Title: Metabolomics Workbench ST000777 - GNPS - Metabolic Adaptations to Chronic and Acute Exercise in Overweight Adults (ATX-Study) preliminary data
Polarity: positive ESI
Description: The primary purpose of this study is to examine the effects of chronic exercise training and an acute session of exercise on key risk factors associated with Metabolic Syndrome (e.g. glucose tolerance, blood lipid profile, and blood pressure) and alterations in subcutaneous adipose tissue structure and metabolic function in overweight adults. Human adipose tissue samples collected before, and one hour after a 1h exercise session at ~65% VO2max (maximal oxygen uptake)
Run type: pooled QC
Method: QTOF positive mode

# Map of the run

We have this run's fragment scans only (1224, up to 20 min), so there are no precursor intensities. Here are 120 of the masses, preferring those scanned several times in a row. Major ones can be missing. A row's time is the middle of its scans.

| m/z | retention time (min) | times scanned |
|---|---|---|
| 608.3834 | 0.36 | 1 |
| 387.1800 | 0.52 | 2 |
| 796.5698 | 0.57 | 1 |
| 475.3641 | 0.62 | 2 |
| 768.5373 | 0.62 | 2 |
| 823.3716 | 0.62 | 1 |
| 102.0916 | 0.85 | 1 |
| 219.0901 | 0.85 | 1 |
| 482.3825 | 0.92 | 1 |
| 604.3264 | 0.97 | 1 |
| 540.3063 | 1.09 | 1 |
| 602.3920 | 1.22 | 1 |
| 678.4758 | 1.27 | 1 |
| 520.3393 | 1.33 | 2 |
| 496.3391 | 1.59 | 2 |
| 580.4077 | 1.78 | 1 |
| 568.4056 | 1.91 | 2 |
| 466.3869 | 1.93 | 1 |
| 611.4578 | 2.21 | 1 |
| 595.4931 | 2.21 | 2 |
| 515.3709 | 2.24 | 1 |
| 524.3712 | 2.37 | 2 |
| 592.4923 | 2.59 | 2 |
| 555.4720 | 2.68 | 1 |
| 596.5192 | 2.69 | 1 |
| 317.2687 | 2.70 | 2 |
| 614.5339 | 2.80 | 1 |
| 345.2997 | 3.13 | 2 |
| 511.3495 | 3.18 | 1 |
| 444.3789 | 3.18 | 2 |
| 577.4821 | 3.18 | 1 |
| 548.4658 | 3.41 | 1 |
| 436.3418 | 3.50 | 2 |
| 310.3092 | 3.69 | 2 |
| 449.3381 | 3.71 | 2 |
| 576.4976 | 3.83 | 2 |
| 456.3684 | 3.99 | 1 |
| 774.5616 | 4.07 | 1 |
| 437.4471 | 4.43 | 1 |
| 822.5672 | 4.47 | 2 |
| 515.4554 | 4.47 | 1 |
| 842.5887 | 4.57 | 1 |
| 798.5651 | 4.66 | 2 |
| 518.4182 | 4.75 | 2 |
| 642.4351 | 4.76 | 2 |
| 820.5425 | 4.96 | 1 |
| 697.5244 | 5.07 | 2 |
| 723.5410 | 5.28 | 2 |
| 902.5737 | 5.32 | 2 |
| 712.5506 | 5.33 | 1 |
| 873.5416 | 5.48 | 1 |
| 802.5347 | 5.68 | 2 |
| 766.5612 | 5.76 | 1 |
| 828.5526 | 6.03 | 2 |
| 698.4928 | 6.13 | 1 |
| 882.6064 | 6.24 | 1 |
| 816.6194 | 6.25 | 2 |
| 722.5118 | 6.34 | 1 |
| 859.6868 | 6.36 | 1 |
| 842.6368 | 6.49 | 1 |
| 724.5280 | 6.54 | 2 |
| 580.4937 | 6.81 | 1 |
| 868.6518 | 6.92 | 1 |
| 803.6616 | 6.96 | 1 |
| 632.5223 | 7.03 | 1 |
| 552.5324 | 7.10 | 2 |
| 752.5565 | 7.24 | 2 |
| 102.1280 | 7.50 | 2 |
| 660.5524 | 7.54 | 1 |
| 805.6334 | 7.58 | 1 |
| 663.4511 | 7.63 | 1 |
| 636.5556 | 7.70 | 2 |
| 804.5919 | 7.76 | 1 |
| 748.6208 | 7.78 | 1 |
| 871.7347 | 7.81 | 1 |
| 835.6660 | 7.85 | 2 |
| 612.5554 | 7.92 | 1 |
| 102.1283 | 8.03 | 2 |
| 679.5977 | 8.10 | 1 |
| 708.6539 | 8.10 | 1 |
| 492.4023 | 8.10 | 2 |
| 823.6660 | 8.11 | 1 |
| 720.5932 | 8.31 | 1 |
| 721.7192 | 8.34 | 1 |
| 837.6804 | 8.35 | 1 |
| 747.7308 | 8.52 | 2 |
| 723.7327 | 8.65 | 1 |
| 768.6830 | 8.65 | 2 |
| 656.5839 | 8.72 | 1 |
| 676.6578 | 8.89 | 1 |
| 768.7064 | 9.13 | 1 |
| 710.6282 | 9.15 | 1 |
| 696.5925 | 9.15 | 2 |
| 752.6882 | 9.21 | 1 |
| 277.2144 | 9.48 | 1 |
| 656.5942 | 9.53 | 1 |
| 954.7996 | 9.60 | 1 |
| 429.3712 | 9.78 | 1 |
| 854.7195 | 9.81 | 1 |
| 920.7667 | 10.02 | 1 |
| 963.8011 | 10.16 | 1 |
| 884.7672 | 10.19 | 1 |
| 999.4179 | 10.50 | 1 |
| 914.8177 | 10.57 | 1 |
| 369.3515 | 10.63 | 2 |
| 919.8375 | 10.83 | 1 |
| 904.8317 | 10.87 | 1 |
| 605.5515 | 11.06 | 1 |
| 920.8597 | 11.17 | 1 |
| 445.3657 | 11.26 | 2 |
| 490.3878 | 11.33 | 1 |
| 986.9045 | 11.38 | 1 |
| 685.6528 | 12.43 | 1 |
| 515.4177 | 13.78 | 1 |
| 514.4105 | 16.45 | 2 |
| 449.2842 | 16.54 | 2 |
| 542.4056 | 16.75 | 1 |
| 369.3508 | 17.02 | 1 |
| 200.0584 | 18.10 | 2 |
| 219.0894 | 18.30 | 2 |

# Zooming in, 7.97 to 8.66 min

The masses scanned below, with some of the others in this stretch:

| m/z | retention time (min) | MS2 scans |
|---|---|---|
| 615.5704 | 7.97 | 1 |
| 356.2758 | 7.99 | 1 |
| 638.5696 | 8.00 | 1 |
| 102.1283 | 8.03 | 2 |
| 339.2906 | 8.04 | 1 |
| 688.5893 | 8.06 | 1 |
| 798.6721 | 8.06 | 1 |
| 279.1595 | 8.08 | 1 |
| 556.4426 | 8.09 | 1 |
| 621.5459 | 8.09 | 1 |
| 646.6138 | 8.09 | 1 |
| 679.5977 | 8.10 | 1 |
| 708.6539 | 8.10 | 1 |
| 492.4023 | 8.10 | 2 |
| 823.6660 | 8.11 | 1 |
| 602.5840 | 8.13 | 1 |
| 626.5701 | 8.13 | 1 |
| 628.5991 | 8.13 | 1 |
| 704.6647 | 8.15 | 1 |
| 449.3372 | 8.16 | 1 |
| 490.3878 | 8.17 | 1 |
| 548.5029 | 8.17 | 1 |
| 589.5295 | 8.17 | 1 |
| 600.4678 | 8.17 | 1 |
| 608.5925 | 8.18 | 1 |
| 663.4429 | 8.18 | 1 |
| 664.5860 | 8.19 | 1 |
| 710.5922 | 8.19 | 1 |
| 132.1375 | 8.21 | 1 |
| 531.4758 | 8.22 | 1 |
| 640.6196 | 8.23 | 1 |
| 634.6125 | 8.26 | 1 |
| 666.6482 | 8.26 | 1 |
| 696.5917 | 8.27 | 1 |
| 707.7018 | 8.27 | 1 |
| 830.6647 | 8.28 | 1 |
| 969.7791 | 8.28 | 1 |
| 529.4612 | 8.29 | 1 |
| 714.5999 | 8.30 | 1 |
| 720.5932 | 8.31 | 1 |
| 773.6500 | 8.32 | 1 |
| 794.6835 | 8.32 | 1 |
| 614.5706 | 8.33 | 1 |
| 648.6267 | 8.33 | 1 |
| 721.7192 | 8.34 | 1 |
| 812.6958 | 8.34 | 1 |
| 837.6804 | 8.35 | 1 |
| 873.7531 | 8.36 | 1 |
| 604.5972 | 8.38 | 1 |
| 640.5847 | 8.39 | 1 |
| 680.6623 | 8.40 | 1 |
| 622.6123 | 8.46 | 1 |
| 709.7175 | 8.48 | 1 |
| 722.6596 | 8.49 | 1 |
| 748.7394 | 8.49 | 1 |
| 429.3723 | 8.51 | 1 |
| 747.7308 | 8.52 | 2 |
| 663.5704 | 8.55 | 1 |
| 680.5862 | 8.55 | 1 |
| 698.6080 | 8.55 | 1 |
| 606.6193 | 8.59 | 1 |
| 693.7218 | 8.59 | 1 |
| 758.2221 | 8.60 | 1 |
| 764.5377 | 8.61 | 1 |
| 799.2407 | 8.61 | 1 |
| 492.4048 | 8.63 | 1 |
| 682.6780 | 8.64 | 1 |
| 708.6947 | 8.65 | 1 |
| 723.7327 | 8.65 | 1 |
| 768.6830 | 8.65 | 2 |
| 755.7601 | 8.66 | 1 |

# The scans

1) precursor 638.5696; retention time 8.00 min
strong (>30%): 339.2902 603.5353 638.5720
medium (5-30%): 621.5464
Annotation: Ion C39H76NO5+, likely [M+NH4]+ of C39H72O5; structure open. Confidence 1.00. Likely class: Glycerolipids.
Peak formulas, by exact mass:
m/z 339.2902 C21H39O3+
m/z 603.5353 C39H71O4+ loss of H2O + NH3
m/z 621.5464 C39H73O5+ loss of NH3
m/z 638.5720 C39H76NO5+ (precursor)

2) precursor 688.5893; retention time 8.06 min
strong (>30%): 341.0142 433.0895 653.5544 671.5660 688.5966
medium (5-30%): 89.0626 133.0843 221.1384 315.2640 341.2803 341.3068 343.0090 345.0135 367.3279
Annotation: Ion formula probably C43H78NO5+. A better scan would help confirm this.

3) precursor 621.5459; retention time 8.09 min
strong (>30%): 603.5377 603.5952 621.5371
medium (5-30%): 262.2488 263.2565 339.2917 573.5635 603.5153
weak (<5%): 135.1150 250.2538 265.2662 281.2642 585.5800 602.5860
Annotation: Ion formula probably C39H73O5+.

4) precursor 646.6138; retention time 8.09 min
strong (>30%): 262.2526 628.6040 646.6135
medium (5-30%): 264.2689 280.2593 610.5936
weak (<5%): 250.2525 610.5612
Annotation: Ion C42H80NO3+, likely [M+H]+ of C42H79NO3; structure open. Confidence 0.99. Likely class: Sphingolipids.
Peak formulas, by exact mass:
m/z 250.2525 C17H32N+
m/z 262.2526 C18H32N+
m/z 264.2689 C18H34N+
m/z 610.5936 C42H76NO+ loss of 2 H2O
m/z 628.6040 C42H78NO2+ loss of H2O
m/z 646.6135 C42H80NO3+ (precursor)

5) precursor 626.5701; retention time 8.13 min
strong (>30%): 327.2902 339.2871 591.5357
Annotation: Lipid: DG 17:0_18:1 (C38H72O5, [M+NH4]+). Double-bond positions are not determined.
Peak formulas, by exact mass:
m/z 327.2902 C20H39O3+
m/z 591.5357 C38H71O4+ loss of H2O + NH3

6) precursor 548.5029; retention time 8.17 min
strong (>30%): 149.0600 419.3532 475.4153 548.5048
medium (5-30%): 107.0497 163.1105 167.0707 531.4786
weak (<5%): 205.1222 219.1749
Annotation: Composition C35H66NO3+; not identified further. Confidence 1.00. Likely class: Fatty Acyls.
Peak formulas, by exact mass:
m/z 107.0497 C7H7O+
m/z 149.0600 C9H9O2+
m/z 167.0707 C9H11O3+
m/z 419.3532 C27H47O3+
m/z 475.4153 C31H55O3+ loss of C4H11N
m/z 531.4786 C35H63O3+ loss of NH3
m/z 548.5048 C35H66NO3+ (precursor)

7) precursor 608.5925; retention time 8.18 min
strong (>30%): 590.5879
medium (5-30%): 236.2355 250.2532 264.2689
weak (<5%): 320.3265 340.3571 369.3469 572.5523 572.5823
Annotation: Ion C39H78NO3+, likely [M+H]+ of C39H77NO3; structure open. Confidence 0.98. Likely class: Sphingolipids.
Peak formulas, by exact mass:
m/z 250.2532 C17H32N+
m/z 264.2689 C18H34N+
m/z 590.5879 C39H76NO2+ loss of H2O

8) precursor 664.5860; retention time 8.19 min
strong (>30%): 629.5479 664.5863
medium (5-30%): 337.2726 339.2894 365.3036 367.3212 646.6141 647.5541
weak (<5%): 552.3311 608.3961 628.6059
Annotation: Ion formula probably C41H78NO5+.
Peak formulas, by exact mass:
m/z 337.2726 C21H37O3+
m/z 339.2894 C21H39O3+
m/z 365.3036 C23H41O3+
m/z 367.3212 C23H43O3+
m/z 629.5479 C41H73O4+ loss of H2O + NH3
m/z 664.5863 C41H78NO5+ (precursor)

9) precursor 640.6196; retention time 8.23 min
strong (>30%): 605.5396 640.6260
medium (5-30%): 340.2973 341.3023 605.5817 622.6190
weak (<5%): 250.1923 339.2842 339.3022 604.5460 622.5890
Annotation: Ion formula probably C40H82NO4+. A better scan would help confirm this.

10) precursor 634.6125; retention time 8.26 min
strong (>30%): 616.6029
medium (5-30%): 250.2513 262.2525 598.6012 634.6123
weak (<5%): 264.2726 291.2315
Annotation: Ion C41H80NO3+, likely [M+H]+ of C41H79NO3; structure open. Confidence 0.97.
Peak formulas, by exact mass:
m/z 262.2525 C18H32N+
m/z 616.6029 C41H78NO2+ loss of H2O
m/z 634.6123 C41H80NO3+ (precursor)

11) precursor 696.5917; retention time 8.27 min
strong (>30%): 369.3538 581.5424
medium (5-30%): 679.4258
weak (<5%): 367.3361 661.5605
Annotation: Ion formula probably C45H78NO4+. A better scan would help confirm this.

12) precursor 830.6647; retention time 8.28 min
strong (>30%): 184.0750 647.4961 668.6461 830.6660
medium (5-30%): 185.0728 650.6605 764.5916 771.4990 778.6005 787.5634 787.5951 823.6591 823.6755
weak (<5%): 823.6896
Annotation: [M+H]+ of PC 39:1, C47H92NO8P (rule-based lipid annotation).
Peak formulas, by exact mass:
m/z 184.0750 C12H10NO+
m/z 650.6605 C46H84N+
m/z 764.5916 C45H83NO6P+
m/z 830.6660 C47H93NO8P+ (precursor)

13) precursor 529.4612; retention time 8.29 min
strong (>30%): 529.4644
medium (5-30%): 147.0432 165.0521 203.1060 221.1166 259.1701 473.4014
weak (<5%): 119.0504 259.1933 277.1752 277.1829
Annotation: [M+H]+ of C35H60O3; a weak lead is CCCCCCCCCCCCCCCCCCOC(=O)C=Cc1cc(C(C)(C)C)c(O)c(C(C)(C)C)c1 or something close to it. Confidence 0.68.
Peak formulas, by exact mass:
m/z 147.0432 C9H7O2+
m/z 203.1060 C13H15O2+
m/z 221.1166 C13H17O3+
m/z 259.1701 C17H23O2+
m/z 473.4014 C31H53O3+ loss of C4H8
m/z 529.4644 C35H61O3+ (precursor)

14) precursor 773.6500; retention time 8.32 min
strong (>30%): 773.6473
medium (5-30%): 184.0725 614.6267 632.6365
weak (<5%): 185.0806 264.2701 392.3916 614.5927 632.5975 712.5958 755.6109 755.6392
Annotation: The ion is best explained as C44H90N2O6P+.
Peak formulas, by exact mass:
m/z 184.0725 C5H15NO4P+
m/z 264.2701 C18H34N+
m/z 392.3916 C26H50NO+
m/z 614.6267 C42H80NO+
m/z 632.5975 C41H78NO3+
m/z 632.6365 C42H82NO2+
m/z 755.6392 C44H88N2O5P+ loss of H2O
m/z 773.6473 C44H90N2O6P+ (precursor)

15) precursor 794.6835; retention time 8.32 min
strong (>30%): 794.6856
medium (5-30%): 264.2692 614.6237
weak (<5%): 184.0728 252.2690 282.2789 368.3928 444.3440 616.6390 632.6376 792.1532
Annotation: Ion C48H92NO7+, likely [M+H-H2O]+ of C48H93NO8; structure open. Confidence 0.98. Likely class: Sphingolipids.
Peak formulas, by exact mass:
m/z 252.2690 C17H34N+
m/z 264.2692 C18H34N+
m/z 282.2789 C18H36NO+
m/z 614.6237 C42H80NO+
m/z 616.6390 C42H82NO+
m/z 632.6376 C42H82NO2+
m/z 794.6856 C48H92NO7+ (precursor)

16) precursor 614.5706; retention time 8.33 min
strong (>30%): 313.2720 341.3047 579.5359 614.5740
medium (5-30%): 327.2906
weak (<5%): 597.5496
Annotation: DG 16:0_18:0, C37H72O5, [M+NH4]+; diacylglycerol by its class-specific fragments.
Peak formulas, by exact mass:
m/z 313.2720 C19H37O3+
m/z 327.2906 C20H39O3+
m/z 341.3047 C21H41O3+
m/z 579.5359 C37H71O4+ loss of H2O + NH3
m/z 597.5496 C37H73O5+ loss of NH3
m/z 614.5740 C37H76NO5+ (precursor)

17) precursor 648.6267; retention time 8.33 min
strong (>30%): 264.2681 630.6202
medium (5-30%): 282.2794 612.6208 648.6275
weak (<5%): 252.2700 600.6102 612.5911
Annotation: Level 3: Cer 18:1;O2/24:1 | C42H81NO3 | [M+H]+. Double-bond positions are not determined.
Peak formulas, by exact mass:
m/z 252.2700 C17H34N+
m/z 264.2681 C18H34N+
m/z 282.2794 C18H36NO+
m/z 630.6202 C42H80NO2+ loss of H2O
m/z 648.6275 C42H82NO3+ (precursor)

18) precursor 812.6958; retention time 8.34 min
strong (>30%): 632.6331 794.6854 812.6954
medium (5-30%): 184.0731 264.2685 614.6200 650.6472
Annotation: Appears at about the same time as scan 15, and together they fit one molecule, C48H93NO8, as [M+H-H2O]+ there and [M+H]+ here. The ion is then C48H94NO8+.
Peak formulas, by exact mass:
m/z 264.2685 C18H34N+
m/z 614.6200 C42H80NO+
m/z 632.6331 C42H82NO2+
m/z 650.6472 C42H84NO3+
m/z 794.6854 C48H92NO7+ loss of H2O
m/z 812.6954 C48H94NO8+ (precursor)

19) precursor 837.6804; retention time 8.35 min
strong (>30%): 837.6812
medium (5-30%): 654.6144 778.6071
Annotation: Probably SM 42:1;O2, C47H95N2O6P, as [M+Na]+. Confidence 0.86.
Peak formulas, by exact mass:
m/z 778.6071 C44H86NNaO6P+ loss of C3H9N
m/z 837.6812 C47H95N2NaO6P+ (precursor)

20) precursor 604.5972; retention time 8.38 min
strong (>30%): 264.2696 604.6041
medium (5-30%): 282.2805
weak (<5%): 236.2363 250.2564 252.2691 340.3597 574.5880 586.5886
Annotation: Probably Cer 40:1;O2, C40H79NO3, as [M+H-H2O]+. Confidence 0.76.
Peak formulas, by exact mass:
m/z 236.2363 C16H30N+
m/z 252.2691 C17H34N+
m/z 264.2696 C18H34N+
m/z 282.2805 C18H36NO+
m/z 340.3597 C22H46NO+
m/z 586.5886 C40H76NO+ loss of H2O
m/z 604.6041 C40H78NO2+ (precursor)

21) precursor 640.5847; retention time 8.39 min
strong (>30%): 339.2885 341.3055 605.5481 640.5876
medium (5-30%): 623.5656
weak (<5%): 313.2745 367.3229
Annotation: Level 3: DG 18:0_18:1 | C39H74O5 | [M+NH4]+. Double-bond positions are not determined.
Peak formulas, by exact mass:
m/z 339.2885 C21H39O3+
m/z 341.3055 C21H41O3+
m/z 367.3229 C23H43O3+
m/z 605.5481 C39H73O4+ loss of H2O + NH3
m/z 623.5656 C39H75O5+ loss of NH3
m/z 640.5876 C39H78NO5+ (precursor)

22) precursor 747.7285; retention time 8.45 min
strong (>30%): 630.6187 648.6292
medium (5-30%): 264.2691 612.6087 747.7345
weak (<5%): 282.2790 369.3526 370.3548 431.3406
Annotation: A weak lead: Cer 48:3;O2, C48H91NO3, [M+NH4]+. Confidence 0.64.
Peak formulas, by exact mass:
m/z 264.2691 C18H34N+
m/z 630.6187 C42H80NO2+
m/z 648.6292 C42H82NO3+ loss of C6H13N
m/z 747.7345 C48H95N2O3+ (precursor)

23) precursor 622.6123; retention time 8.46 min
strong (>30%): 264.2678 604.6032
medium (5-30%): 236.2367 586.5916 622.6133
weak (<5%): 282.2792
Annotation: [M+H]+ of Cer 40:1;O2, C40H79NO3 (rule-based lipid annotation).
Peak formulas, by exact mass:
m/z 236.2367 C16H30N+
m/z 264.2678 C18H34N+
m/z 282.2792 C18H36NO+
m/z 586.5916 C40H76NO+ loss of 2 H2O
m/z 604.6032 C40H78NO2+ loss of H2O
m/z 622.6133 C40H80NO3+ (precursor)

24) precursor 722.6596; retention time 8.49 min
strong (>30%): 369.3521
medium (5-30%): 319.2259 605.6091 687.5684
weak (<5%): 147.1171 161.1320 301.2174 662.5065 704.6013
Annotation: Candidate ion formulas, none certain: C45H88NO5+ 0.34.

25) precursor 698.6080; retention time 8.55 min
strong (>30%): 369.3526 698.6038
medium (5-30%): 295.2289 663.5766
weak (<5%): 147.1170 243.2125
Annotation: Ion C45H80NO4+, likely [M+NH4]+ of C45H76O4; structure open. Confidence 0.99. Likely class: Steroids and steroid derivatives.
Peak formulas, by exact mass:
m/z 369.3526 C27H45+
m/z 698.6038 C45H80NO4+ (precursor)

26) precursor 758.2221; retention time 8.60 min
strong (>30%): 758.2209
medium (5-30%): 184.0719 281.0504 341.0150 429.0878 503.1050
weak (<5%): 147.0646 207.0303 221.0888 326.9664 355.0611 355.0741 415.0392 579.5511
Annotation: Reads as siloxane background ion. Confidence 0.95.

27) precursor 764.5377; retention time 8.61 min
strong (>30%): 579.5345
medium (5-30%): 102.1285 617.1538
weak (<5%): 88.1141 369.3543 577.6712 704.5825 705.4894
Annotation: Lipid: PS 34:0 (C40H78NO10P, [M+H]+). Only the total of carbons and double bonds is known.
Peak formulas, by exact mass:
m/z 102.1285 C6H16N+
m/z 579.5345 C37H71O4+

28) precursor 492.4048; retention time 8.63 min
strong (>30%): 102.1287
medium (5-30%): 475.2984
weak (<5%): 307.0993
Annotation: By mass alone: 102.1287 C6H16N+. Candidate ion formulas, none certain: C30H54NO4+ 0.45.

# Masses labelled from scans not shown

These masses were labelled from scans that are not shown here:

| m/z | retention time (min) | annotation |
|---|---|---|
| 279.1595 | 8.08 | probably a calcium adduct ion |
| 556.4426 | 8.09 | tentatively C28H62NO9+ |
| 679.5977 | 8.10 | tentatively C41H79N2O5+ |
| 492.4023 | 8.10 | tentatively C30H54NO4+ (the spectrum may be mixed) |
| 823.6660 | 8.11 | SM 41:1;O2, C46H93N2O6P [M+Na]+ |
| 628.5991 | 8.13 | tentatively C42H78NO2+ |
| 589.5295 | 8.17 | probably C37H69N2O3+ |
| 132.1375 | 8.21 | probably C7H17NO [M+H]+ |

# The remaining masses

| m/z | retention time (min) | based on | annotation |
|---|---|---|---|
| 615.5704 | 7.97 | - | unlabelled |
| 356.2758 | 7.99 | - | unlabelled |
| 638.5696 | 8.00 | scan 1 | probably C39H72O5 [M+NH4]+ |
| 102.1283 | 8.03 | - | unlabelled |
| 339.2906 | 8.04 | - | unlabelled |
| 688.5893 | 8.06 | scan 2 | tentatively C43H78NO5+ |
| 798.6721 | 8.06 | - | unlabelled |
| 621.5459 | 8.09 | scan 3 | tentatively C39H73O5+ |
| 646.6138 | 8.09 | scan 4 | probably C42H79NO3 [M+H]+ |
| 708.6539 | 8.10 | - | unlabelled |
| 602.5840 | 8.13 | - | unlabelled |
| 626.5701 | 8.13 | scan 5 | DG 17:0_18:1, C38H72O5 [M+NH4]+ |
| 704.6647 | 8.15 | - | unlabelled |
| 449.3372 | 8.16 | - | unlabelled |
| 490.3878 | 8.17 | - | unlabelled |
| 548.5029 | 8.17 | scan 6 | C35H66NO3+ |
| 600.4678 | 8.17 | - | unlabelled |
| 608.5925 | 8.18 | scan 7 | probably C39H77NO3 [M+H]+ |
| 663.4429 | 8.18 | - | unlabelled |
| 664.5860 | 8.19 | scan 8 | tentatively C41H78NO5+ |
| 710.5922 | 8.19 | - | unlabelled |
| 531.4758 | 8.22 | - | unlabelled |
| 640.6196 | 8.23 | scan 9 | tentatively C40H82NO4+ |
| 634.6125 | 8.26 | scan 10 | probably C41H79NO3 [M+H]+ |
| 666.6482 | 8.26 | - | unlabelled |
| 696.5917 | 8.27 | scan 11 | tentatively C45H78NO4+ |
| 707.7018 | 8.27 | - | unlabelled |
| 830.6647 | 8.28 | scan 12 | PC 39:1, C47H92NO8P [M+H]+ |
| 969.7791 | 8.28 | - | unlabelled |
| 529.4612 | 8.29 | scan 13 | tentatively CCCCCCCCCCCCCCCCCCOC(=O)C=Cc1cc(C(C)(C)C)c(O)c(C(C)(C)C)c1 or an isomer, C35H60O3 [M+H]+, usually a lab contaminant |
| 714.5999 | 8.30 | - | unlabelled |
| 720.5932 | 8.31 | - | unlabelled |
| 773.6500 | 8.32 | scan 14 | C44H90N2O6P+ |
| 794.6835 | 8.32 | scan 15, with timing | probably [M+H-H2O]+ of the molecule that gives 812.6958 (C48H93NO8) |
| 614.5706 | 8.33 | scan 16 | DG 16:0_18:0, C37H72O5 [M+NH4]+ |
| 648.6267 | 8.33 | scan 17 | Cer 18:1;O2/24:1, C42H81NO3 [M+H]+ |
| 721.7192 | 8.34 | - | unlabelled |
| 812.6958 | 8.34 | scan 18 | probably C48H93NO8 [M+H]+ |
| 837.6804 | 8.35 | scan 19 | likely SM 42:1;O2, C47H95N2O6P [M+Na]+ |
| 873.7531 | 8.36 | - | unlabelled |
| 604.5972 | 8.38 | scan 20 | likely Cer 40:1;O2, C40H79NO3 [M+H-H2O]+ |
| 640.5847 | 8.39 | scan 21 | DG 18:0_18:1, C39H74O5 [M+NH4]+ |
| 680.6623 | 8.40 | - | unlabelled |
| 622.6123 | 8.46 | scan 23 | Cer 40:1;O2, C40H79NO3 [M+H]+ |
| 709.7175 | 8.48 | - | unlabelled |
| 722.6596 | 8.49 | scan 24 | unlabelled |
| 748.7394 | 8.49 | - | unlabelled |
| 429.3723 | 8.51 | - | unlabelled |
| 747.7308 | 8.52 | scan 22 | tentatively Cer 48:3;O2, C48H91NO3 [M+NH4]+ |
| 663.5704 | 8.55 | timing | probably [M+H-H2O]+ of the molecule that gives 698.6080 (C45H76O4) |
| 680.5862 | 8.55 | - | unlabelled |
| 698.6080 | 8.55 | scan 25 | probably C45H76O4 [M+NH4]+ |
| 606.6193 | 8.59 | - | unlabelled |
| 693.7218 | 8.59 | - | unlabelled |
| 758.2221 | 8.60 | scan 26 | probably a siloxane background ion |
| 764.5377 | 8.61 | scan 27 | PS 34:0, C40H78NO10P [M+H]+ |
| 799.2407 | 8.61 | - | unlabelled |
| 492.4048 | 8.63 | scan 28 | unlabelled |
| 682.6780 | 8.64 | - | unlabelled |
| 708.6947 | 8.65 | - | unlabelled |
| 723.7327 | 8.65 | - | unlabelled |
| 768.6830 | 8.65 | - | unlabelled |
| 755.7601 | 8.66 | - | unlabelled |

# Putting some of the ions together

- At 8.34 min, 2 masses probably come from one molecule, C48H93NO8: 812.6958 [M+H]+ and 794.6835 [M+H-H2O]+.
- At 8.55 min, 2 masses probably come from one molecule, C45H76O4: 698.6080 [M+NH4]+ and 663.5704 [M+H-H2O]+.